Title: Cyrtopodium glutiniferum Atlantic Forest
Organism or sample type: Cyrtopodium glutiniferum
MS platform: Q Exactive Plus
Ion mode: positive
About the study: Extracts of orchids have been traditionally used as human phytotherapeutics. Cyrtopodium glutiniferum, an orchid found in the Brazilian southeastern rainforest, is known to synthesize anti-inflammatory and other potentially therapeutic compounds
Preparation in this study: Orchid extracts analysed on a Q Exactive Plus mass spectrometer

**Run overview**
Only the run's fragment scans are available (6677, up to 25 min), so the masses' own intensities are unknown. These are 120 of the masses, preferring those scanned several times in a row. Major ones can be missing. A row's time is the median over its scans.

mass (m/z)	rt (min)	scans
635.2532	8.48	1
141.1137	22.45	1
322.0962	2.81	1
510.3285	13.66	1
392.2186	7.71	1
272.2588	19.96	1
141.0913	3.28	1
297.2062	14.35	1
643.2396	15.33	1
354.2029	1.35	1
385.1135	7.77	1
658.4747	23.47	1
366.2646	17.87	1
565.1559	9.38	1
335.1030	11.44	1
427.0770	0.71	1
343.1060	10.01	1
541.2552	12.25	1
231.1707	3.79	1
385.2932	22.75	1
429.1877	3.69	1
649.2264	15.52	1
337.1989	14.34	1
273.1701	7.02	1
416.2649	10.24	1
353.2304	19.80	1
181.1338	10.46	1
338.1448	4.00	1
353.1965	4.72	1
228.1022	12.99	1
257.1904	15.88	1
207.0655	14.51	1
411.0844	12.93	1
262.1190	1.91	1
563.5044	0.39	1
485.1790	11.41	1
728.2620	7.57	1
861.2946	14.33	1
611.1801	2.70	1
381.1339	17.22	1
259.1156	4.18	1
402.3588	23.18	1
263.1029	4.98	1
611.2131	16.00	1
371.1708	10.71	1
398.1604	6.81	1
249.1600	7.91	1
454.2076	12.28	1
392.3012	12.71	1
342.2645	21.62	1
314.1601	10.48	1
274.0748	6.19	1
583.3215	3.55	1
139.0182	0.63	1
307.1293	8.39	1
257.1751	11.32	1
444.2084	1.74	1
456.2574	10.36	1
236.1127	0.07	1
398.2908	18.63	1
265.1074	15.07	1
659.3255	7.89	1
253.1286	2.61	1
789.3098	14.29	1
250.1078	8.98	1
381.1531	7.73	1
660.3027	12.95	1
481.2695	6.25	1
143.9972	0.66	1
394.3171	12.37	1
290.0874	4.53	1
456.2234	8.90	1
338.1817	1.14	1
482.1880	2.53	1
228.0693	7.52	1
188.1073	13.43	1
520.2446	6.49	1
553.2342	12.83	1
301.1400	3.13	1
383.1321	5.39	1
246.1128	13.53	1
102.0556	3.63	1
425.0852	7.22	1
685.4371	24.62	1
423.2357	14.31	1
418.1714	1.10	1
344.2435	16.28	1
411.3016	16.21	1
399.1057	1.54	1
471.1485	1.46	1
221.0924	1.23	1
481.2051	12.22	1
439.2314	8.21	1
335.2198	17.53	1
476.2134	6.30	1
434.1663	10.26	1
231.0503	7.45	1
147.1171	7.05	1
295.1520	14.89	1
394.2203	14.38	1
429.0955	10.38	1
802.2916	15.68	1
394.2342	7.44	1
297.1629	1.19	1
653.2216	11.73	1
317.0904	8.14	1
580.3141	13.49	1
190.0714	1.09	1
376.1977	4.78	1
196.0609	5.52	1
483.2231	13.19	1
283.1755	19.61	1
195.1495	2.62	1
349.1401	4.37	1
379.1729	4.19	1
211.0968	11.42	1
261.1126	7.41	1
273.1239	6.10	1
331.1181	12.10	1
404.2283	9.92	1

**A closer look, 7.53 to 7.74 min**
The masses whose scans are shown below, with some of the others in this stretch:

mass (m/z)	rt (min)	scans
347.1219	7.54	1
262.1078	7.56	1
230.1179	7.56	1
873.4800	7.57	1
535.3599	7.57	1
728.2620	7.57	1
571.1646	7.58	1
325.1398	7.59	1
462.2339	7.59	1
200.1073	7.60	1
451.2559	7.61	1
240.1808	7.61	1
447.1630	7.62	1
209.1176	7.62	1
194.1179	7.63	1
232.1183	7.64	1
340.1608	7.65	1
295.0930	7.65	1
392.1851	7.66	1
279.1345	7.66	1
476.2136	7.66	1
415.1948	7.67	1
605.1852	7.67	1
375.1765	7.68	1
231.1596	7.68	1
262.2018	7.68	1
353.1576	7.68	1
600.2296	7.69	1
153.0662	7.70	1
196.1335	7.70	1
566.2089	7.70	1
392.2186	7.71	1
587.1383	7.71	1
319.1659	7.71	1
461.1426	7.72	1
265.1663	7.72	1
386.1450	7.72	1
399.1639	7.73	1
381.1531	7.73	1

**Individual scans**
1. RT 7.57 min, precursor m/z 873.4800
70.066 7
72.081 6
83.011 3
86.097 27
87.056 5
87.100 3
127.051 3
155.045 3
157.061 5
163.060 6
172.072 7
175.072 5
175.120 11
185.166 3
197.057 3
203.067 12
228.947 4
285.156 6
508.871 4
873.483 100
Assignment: Fragments with one fitting formula: 172.072 C6H10N3O3+, 127.051 C5H7N2O2+, 87.056 C3H7N2O+, 86.097 C5H12N+, 72.081 C4H10N+, 70.066 C4H8N+. Possible markers: 86.097 (leucine or isoleucine immonium), 70.066 (proline immonium).

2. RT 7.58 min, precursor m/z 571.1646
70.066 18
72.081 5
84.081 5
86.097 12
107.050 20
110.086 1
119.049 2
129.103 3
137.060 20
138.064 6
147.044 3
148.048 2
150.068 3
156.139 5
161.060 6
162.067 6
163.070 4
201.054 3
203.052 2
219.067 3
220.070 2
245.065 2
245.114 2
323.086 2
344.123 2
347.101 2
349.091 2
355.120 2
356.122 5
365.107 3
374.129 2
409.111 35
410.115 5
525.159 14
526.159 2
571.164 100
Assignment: Fragments with one fitting formula: 156.139 C9H18NO+, 129.103 C6H13N2O+, 107.050 C7H7O+, 86.097 C5H12N+, 84.081 C5H10N+, 72.081 C4H10N+, 70.066 C4H8N+. Possible markers: 86.097 (leucine or isoleucine immonium), 70.066 (proline immonium).

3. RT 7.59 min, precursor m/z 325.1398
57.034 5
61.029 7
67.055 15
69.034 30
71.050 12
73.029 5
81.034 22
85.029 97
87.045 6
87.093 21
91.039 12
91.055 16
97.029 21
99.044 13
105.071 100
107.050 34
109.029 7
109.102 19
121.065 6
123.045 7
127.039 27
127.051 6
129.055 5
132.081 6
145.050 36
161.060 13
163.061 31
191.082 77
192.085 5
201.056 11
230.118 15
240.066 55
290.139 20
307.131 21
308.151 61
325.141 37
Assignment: C15H21N2O6+; most likely C15H20N2O6 as [M+H]+. No structure assigned.
Assigned peaks:
  325.141: precursor
  307.131: C15H19N2O5+ (loss of H2O)
  240.066: C14H10NO3+
  230.118: C14H16NO2+ (loss of CH5NO4)
  201.056: C12H9O3+
  191.082: C10H11N2O2+
  163.061: C6H11O5+
  161.060: C10H9O2+
  145.050: C6H9O4+
  132.081: C9H10N+
  129.055: C6H9O3+
  127.051: C5H7N2O2+
  127.039: C6H7O3+
  123.045: C7H7O2+
  121.065: C8H9O+
  109.102: C8H13+
  109.029: C6H5O2+
  107.050: C7H7O+
  105.071: C8H9+
  99.044: C5H7O2+
  97.029: C5H5O2+
  91.055: C7H7+
  91.039: C3H7O3+
  87.093: C4H11N2+
  87.045: C4H7O2+
  85.029: C4H5O2+
  81.034: C5H5O+
  73.029: C3H5O2+
  71.050: C4H7O+
  69.034: C4H5O+
  67.055: C5H7+
  61.029: C2H5O2+
  57.034: C3H5O+

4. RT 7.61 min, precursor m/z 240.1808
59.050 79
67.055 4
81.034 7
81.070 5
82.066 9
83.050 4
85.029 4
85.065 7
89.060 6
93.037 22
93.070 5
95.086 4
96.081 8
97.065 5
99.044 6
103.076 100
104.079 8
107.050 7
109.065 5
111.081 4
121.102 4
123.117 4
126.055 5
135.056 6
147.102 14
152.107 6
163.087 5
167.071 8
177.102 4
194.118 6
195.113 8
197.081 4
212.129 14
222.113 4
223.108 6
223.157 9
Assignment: [M+NH4]+ of C10H22O5; probably Tetraglyme, COCCOCCOCCOCCOC or a near isomer. Class: Organooxygen compounds.
Candidates for C10H22O5 [M+NH4]+, with the chance of each:
  Tetraglyme, COCCOCCOCCOCCOC: 30%
  something else: 70%
Assigned peaks:
  152.107: C9H14NO+
  147.102: C7H15O3+
  123.117: C9H15+
  111.081: C7H11O+
  109.065: C7H9O+
  107.050: C7H7O+
  103.076: C5H11O2+
  99.044: C5H7O2+
  97.065: C6H9O+
  95.086: C7H11+
  93.070: C7H9+
  89.060: C4H9O2+
  85.065: C5H9O+
  85.029: C4H5O2+
  81.070: C6H9+
  81.034: C5H5O+
  67.055: C5H7+
  59.050: C3H7O+

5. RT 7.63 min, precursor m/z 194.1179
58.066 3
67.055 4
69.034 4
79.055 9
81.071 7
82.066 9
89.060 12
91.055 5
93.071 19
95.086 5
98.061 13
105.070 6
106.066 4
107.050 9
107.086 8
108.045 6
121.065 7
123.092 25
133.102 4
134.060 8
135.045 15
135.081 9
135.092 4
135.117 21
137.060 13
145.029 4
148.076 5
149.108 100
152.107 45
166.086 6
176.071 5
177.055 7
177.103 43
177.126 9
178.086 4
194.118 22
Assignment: C11H16NO2+; most likely C11H15NO2 as [M+H]+. No structure assigned.

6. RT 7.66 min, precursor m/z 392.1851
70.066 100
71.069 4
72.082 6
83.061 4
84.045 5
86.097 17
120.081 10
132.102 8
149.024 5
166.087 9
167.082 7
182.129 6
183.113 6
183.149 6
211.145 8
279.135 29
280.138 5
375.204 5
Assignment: Fragments with one fitting formula: 167.082 C8H11N2O2+, 132.102 C6H14NO2+, 120.081 C8H10N+, 86.097 C5H12N+, 84.045 C4H6NO+, 72.082 C4H10N+, 70.066 C4H8N+. Possible markers: 86.097 (leucine or isoleucine immonium), 70.066 (proline immonium).

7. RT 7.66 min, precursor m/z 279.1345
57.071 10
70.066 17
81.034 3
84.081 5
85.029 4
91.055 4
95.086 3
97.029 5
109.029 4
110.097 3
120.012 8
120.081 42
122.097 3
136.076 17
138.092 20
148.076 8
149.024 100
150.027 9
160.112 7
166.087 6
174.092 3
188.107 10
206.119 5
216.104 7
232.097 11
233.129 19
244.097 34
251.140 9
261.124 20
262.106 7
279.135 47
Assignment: Ion formula probably C14H19N2O4+.
Assigned peaks:
  279.135: precursor
  261.124: C14H17N2O3+ (loss of H2O)
  251.140: C13H19N2O3+ (loss of CO)
  244.097: C14H14NO3+ (loss of H2O + NH3)
  233.129: C13H17N2O2+ (loss of CH2O2)
  232.097: C13H14NO3+ (loss of CH5NO)
  206.119: C12H16NO2+ (loss of C2H3NO2)
  188.107: C12H14NO+ (loss of C2H5NO3)
  166.087: C9H12NO2+
  160.112: C11H14N+
  149.024: C8H5O3+
  148.076: C9H10NO+
  138.092: C8H12NO+
  136.076: C8H10NO+
  120.081: C8H10N+
  109.029: C6H5O2+
  97.029: C5H5O2+
  84.081: C5H10N+
  70.066: C4H8N+
  57.071: C4H9+

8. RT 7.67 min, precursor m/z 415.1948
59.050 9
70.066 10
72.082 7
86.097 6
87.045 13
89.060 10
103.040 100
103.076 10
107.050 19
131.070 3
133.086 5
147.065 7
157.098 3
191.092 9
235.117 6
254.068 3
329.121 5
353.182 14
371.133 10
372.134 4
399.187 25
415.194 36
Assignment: Fragments with one fitting formula: 107.050 C7H7O+, 103.076 C5H11O2+, 103.040 C4H7O3+, 89.060 C4H9O2+, 87.045 C4H7O2+, 86.097 C5H12N+, 72.082 C4H10N+, 70.066 C4H8N+.

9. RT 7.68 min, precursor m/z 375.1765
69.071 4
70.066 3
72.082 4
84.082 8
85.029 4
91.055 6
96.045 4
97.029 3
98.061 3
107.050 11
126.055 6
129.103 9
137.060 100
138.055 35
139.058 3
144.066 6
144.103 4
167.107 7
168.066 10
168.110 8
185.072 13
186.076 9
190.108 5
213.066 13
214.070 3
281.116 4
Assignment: Ion formula probably C16H27N2O8+. The call may need more than this one scan.
Assigned peaks:
  190.108: C8H16NO4+
  186.076: C8H12NO4+
  185.072: C11H9N2O+
  168.066: C8H10NO3+
  167.107: C10H15O2+
  144.103: C7H14NO2+
  144.066: C6H10NO3+
  138.055: C7H8NO2+
  137.060: C8H9O2+
  129.103: C6H13N2O+
  126.055: C6H8NO2+
  107.050: C7H7O+
  96.045: C5H6NO+
  91.055: C7H7+
  85.029: C4H5O2+
  84.082: C5H10N+
  69.071: C5H9+

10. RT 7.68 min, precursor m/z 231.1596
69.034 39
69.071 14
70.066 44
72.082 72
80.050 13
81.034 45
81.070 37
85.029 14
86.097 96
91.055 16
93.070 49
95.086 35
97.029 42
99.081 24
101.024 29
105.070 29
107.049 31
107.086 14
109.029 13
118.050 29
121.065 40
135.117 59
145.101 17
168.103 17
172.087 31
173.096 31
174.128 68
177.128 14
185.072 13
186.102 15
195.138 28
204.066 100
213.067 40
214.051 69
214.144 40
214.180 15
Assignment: Mass differences fit 2 H2O to 195.138, C2H7N to 186.102, 3 H2O to 177.128, C3H9N to 172.087. Fragments with one fitting formula: 174.128 C12H16N+, 172.087 C10H10N3+, 101.024 C4H5O3+, 99.081 C6H11O+, 95.086 C7H11+, 86.097 C5H12N+, 85.029 C4H5O2+, 81.070 C6H9+, 80.050 C5H6N+, 72.082 C4H10N+, 70.066 C4H8N+, 69.071 C5H9+, 69.034 C4H5O+. Possible markers: 86.097 (leucine or isoleucine immonium), 70.066 (proline immonium).

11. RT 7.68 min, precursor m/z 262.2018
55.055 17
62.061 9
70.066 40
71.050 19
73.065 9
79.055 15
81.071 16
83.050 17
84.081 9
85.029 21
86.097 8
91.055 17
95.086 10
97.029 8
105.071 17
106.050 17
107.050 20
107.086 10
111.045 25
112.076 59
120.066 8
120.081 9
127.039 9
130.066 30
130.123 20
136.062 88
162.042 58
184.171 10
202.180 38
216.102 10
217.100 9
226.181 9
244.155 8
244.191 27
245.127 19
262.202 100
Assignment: Ion formula probably C13H28NO4+. This ion alone may not settle the call.
Assigned peaks:
  262.202: precursor
  226.181: C13H24NO2+ (loss of 2 H2O)
  202.180: C11H24NO2+ (loss of C2H4O2)
  184.171: C11H22NO+ (loss of C2H6O3)
  130.123: C7H16NO+
  127.039: C6H7O3+
  120.081: C8H10N+
  120.066: C4H10NO3+
  112.076: C6H10NO+
  111.045: C6H7O2+
  107.086: C8H11+
  107.050: C7H7O+
  106.050: C3H8NO3+
  105.071: C8H9+
  97.029: C5H5O2+
  95.086: C7H11+
  91.055: C7H7+
  86.097: C5H12N+
  85.029: C4H5O2+
  84.081: C5H10N+
  83.050: C5H7O+
  81.071: C6H9+
  79.055: C6H7+
  73.065: C4H9O+
  71.050: C4H7O+
  70.066: C4H8N+
  62.061: C2H8NO+
  55.055: C4H7+

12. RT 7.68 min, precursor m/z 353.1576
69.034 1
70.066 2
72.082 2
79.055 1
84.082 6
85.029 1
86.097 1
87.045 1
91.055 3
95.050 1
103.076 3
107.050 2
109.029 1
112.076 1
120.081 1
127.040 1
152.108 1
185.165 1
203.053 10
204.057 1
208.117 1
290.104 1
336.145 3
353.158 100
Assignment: Fragments with one fitting formula: 152.108 C9H14NO+, 120.081 C8H10N+, 112.076 C6H10NO+, 109.029 C6H5O2+, 107.050 C7H7O+, 103.076 C5H11O2+, 95.050 C6H7O+, 91.055 C7H7+, 87.045 C4H7O2+, 86.097 C5H12N+, 85.029 C4H5O2+, 84.082 C5H10N+, 79.055 C6H7+, 72.082 C4H10N+, 70.066 C4H8N+, 69.034 C4H5O+. Possible markers: 91.055 (benzyl or tropylium), 84.082 (lysine or pipecolate immonium), 70.066 (proline immonium).

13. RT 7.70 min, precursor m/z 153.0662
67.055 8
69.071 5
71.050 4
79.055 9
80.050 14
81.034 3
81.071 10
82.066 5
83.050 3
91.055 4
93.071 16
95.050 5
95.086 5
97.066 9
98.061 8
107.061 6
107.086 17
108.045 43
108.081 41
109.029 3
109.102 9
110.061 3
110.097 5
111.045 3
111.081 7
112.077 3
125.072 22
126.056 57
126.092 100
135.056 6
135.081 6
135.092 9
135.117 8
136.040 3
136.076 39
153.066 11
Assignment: The ion is C7H9N2O2+. Some main peaks are unassigned, so the spectrum may be mixed.

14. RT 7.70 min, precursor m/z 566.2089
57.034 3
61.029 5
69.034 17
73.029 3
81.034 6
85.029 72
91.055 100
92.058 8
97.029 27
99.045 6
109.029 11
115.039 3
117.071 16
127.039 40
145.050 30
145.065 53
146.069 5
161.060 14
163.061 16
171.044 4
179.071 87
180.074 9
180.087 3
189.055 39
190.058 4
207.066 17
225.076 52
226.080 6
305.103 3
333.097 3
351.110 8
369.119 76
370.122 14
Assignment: C23H36NO15+; most likely C23H32O15 as [M+NH4]+. No structure assigned.
Assigned peaks:
  369.119: C17H21O9+
  225.076: C11H13O5+
  207.066: C11H11O4+
  189.055: C11H9O3+
  179.071: C10H11O3+
  171.044: C11H7O2+
  163.061: C6H11O5+
  161.060: C10H9O2+
  145.065: C10H9O+
  145.050: C6H9O4+
  127.039: C6H7O3+
  117.071: C9H9+
  109.029: C6H5O2+
  99.045: C5H7O2+
  97.029: C5H5O2+
  91.055: C7H7+
  85.029: C4H5O2+
  81.034: C5H5O+
  69.034: C4H5O+
  61.029: C2H5O2+

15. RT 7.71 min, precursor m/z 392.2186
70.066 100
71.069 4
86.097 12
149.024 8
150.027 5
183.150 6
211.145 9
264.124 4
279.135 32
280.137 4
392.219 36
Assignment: Tentatively Ile-Pro-Tyr, CCC(C)C(N)C(=O)N1CCCC1C(=O)NC(Cc1ccc(O)cc1)C(=O)O or a related isomer (C20H29N3O5, [M+H]+). Class: Carboxylic acids and derivatives.
Candidates for C20H29N3O5 [M+H]+, with the chance of each:
  Ile-Pro-Tyr, CCC(C)C(N)C(=O)N1CCCC1C(=O)NC(Cc1ccc(O)cc1)C(=O)O: 29%
  Leu-Pro-Tyr, CC(C)CC(N)C(=O)N1CCCC1C(=O)NC(Cc1ccc(O)cc1)C(=O)O: 15%
  something else: 56%
Assigned peaks:
  392.219: precursor
  279.135: C14H19N2O4+
  264.124: C14H18NO4+
  211.145: C11H19N2O2+
  183.150: C10H19N2O+
  149.024: C8H5O3+
  86.097: C5H12N+
  70.066: C4H8N+

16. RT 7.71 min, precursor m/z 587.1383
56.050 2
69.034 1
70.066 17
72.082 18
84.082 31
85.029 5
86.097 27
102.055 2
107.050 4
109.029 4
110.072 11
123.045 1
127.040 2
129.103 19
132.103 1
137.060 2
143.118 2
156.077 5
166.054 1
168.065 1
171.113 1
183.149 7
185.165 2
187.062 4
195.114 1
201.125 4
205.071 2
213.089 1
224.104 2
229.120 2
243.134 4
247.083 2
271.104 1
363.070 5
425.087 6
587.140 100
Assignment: Appears at about the same time as scan 14, and the two masses fit one molecule, C23H32O15, as [M+NH4]+ there and [M+K]+ here. Without that clue: Mass differences fit C6H10O5 to 425.087. Fragments with one fitting formula: 156.077 C6H10N3O2+, 143.118 C7H15N2O+, 129.103 C6H13N2O+, 127.040 C6H7O3+, 110.072 C5H8N3+, 109.029 C6H5O2+, 107.050 C7H7O+, 102.055 C4H8NO2+, 86.097 C5H12N+, 85.029 C4H5O2+, 84.082 C5H10N+, 72.082 C4H10N+. Possible markers: 110.072 (histidine immonium), 86.097 (leucine or isoleucine immonium), 84.082 (lysine or pipecolate immonium).

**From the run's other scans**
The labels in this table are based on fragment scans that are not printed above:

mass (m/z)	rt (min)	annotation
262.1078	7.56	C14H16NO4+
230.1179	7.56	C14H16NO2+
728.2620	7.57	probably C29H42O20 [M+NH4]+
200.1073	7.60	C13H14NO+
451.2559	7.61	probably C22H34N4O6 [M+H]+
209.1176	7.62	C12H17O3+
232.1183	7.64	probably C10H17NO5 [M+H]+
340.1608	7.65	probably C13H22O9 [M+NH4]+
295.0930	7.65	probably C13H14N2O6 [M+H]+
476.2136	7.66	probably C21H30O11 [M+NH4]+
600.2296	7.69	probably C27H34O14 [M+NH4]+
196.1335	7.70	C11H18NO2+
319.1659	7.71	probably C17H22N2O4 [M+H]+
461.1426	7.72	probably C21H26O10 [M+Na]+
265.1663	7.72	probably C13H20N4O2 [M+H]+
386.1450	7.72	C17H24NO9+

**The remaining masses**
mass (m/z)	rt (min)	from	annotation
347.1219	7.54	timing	probably [M+Na]+ of the molecule that gives 325.1398 (C15H20N2O6)
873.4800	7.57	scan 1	unknown
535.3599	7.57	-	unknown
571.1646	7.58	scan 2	unknown
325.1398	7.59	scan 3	probably C15H20N2O6 [M+H]+
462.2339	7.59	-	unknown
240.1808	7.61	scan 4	likely Tetraglyme or an isomer, C10H22O5 [M+NH4]+, usually a lab contaminant
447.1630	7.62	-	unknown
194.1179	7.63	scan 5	probably C11H15NO2 [M+H]+
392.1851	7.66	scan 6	unknown
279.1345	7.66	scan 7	tentatively C14H19N2O4+
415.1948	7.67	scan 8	unknown
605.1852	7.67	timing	probably [M+Na]+ of the molecule that gives 600.2296 (C27H34O14)
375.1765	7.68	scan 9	tentatively C16H27N2O8+
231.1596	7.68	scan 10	unknown
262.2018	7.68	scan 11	tentatively C13H28NO4+
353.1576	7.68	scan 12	unknown
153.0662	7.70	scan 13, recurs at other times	probably C7H9N2O2+ (the spectrum may be mixed) (perhaps background, or a peak's tail)
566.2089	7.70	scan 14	probably C23H32O15 [M+NH4]+
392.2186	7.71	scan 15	tentatively Ile-Pro-Tyr or an isomer, C20H29N3O5 [M+H]+
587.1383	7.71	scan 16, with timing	probably [M+K]+ of the molecule that gives 566.2089 (C23H32O15)
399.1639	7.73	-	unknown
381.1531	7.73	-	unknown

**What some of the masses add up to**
- At 7.59 min, 2 masses probably come from one molecule, C15H20N2O6: 325.1398 [M+H]+ and 347.1219 [M+Na]+.
- At 7.69 min, 2 masses probably come from one molecule, C27H34O14: 600.2296 [M+NH4]+ and 605.1852 [M+Na]+.
- At 7.70 min, 2 masses probably come from one molecule, C23H32O15: 566.2089 [M+NH4]+ and 587.1383 [M+K]+.